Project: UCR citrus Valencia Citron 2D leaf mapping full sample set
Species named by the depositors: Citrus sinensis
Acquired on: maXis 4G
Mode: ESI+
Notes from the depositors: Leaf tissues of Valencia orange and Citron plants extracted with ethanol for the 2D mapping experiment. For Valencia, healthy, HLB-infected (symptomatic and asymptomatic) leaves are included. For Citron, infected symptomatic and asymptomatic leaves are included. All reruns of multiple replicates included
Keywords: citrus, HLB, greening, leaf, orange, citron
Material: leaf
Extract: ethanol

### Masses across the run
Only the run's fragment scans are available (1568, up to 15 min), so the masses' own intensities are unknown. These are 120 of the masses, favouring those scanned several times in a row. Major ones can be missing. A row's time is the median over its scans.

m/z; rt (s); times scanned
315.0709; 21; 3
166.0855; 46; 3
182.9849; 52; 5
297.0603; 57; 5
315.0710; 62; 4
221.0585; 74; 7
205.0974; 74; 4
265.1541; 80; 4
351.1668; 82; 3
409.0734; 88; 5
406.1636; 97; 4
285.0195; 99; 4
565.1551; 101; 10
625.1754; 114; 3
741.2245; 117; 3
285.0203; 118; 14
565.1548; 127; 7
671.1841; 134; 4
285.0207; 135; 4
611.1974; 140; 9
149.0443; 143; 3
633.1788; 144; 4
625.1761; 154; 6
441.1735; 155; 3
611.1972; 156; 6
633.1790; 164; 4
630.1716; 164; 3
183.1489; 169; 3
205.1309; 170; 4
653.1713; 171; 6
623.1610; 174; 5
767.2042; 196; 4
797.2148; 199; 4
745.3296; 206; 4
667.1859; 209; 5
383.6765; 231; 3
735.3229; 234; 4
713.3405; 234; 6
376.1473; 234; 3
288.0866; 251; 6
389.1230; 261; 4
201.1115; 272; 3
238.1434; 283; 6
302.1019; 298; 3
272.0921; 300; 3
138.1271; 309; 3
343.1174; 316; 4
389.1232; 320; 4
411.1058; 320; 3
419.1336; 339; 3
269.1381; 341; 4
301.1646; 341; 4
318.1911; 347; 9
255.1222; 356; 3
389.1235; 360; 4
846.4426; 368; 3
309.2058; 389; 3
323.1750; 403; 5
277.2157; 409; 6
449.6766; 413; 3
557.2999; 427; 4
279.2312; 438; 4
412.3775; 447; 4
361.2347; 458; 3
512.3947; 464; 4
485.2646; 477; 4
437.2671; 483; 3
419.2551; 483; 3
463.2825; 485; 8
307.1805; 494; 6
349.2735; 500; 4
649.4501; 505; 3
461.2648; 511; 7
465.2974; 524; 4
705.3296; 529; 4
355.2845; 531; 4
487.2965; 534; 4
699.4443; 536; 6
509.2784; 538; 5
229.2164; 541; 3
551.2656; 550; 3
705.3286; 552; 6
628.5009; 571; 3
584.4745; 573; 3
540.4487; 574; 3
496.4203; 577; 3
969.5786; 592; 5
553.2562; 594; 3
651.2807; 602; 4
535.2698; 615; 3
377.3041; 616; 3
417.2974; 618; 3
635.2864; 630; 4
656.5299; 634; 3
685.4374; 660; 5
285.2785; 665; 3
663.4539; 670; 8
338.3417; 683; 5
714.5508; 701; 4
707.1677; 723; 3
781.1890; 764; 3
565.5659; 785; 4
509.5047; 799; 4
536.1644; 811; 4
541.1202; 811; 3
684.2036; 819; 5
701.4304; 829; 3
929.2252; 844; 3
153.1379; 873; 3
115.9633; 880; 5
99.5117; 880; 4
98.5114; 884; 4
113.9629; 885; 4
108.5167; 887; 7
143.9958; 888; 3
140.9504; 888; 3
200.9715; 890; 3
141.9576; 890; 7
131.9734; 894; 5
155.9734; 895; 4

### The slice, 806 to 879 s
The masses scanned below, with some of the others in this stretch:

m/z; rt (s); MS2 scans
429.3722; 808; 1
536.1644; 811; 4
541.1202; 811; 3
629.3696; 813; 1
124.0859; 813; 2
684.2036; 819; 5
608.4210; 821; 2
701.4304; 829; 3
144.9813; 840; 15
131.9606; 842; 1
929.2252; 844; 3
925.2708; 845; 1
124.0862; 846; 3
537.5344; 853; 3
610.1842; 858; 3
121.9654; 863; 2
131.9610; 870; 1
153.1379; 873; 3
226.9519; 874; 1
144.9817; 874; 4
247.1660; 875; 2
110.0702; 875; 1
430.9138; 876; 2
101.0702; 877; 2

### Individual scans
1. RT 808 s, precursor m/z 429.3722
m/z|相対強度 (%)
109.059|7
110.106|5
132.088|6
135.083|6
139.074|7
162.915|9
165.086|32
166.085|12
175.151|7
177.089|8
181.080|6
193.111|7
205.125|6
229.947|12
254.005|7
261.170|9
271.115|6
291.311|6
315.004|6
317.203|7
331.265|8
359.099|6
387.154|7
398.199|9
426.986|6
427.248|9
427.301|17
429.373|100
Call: Ion formula probably C29H49O2+.

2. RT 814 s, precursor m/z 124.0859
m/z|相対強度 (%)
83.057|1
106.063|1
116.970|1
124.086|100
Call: Ion formula probably C6H10N3+. A better scan would help confirm this.

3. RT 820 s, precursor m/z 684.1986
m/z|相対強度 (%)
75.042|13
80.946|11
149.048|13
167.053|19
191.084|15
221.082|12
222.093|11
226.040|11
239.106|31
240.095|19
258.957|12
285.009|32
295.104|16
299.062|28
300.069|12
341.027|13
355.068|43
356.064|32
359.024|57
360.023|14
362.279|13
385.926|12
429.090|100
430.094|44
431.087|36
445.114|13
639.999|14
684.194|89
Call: Reads as siloxane background ion. A better scan would help confirm this. Confidence 0.93.

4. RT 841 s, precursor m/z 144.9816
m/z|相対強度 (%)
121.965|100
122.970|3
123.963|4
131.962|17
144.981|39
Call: Reads as inorganic or metal-containing ion. Confidence 0.80.

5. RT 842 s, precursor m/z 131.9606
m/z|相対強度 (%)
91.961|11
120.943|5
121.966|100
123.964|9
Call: Reads as inorganic or metal-containing ion. A better scan would help confirm this. Confidence 0.76.

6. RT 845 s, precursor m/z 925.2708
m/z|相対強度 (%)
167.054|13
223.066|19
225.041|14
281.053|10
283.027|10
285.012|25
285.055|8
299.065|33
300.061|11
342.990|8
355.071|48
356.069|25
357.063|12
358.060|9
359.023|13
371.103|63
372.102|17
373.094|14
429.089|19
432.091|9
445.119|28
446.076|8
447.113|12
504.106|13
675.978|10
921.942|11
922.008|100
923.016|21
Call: Reads as siloxane background ion. Confidence 0.95.

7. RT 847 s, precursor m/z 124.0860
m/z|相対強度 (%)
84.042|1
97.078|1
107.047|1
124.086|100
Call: Ion formula probably C6H10N3+. A better scan would help confirm this.

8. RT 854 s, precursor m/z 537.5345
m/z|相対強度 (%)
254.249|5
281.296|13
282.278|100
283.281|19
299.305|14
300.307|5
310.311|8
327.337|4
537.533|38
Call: Tentatively N-[2-(hexadecanoylamino)ethyl]hexadecanamide, CCCCCCCCCCCCCCCC(=O)NCCNC(=O)CCCCCCCCCCCCCCC or a related isomer (C34H68N2O2, [M+H]+). Confidence 0.67. Class: Fatty Acyls.
Annotated peaks:
- 254.249: C16H32NO+
- 281.296: C18H37N2+
- 282.278: C18H36NO+
- 299.305: C18H39N2O+
- 310.311: C20H40NO+
- 537.533: precursor

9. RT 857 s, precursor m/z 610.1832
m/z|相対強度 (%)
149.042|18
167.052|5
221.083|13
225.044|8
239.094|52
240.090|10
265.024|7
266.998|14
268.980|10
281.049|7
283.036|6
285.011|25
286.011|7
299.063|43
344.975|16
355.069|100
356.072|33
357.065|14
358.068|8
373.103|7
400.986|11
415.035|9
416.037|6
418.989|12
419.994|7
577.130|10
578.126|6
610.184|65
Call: Reads as siloxane background ion. Confidence 0.95.

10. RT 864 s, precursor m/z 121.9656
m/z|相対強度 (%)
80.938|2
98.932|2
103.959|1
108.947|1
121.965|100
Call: Reads as inorganic or metal-containing ion. A better scan would help confirm this. Confidence 0.73.

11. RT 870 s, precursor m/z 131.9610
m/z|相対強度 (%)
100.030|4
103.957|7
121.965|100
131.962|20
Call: Reads as inorganic or metal-containing ion. A better scan would help confirm this. Confidence 0.62.

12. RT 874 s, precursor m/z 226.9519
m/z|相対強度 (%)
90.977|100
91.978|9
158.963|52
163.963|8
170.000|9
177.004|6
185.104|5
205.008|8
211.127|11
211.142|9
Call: Reads as salt cluster ion. Confidence 0.80.

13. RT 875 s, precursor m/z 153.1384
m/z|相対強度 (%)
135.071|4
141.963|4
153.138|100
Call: Ion formula C9H17N2+; adduct and structure open. A better scan would help confirm this.

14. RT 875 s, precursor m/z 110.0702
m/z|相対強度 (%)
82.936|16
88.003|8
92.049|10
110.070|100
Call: Ion formula probably C5H8N3+. A better scan would help confirm this.

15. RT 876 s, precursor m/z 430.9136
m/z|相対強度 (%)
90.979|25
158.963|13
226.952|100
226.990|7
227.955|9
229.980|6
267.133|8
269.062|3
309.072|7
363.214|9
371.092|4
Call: Reads as salt cluster ion. Confidence 0.80.

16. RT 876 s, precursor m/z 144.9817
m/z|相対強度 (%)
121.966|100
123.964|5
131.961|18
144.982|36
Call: Reads as inorganic or metal-containing ion. Confidence 0.80.

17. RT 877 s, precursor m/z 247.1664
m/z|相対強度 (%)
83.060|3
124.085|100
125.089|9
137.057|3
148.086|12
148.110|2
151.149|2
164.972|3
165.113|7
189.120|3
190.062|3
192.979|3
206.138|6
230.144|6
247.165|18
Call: Ion formula probably C12H19N6+. Confidence 0.74.
Annotated peaks:
- 124.085: C6H10N3+
- 148.086: C8H10N3+ (C4H9N3 lost)
- 165.113: C8H13N4+ (C4H6N2 lost)
- 206.138: C10H16N5+ (C2H3N lost)
- 247.165: precursor

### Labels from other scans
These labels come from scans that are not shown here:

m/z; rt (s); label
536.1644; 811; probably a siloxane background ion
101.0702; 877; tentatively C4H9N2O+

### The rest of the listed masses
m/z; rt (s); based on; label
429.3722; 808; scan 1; tentatively C29H49O2+
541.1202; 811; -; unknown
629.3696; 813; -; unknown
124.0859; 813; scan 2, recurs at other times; tentatively C6H10N3+ (perhaps background, or a peak's tail)
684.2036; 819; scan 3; probably a siloxane background ion
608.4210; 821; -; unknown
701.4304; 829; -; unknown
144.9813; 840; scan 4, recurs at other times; probably an inorganic or metal-containing ion (perhaps background, or a peak's tail)
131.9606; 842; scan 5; probably an inorganic or metal-containing ion
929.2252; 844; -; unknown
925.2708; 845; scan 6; probably a siloxane background ion
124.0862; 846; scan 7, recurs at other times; tentatively C6H10N3+ (perhaps background, or a peak's tail)
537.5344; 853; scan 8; tentatively N-[2-(hexadecanoylamino)ethyl]hexadecanamide or an isomer, C34H68N2O2 [M+H]+, usually a lab contaminant
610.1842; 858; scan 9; probably a siloxane background ion
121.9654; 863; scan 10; probably an inorganic or metal-containing ion
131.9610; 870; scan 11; probably an inorganic or metal-containing ion
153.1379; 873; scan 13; probably C9H17N2+
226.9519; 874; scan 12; probably a salt cluster ion
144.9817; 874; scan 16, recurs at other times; probably an inorganic or metal-containing ion (perhaps background, or a peak's tail)
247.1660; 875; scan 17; tentatively C12H19N6+
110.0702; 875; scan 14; tentatively C5H8N3+
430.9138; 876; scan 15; probably a salt cluster ion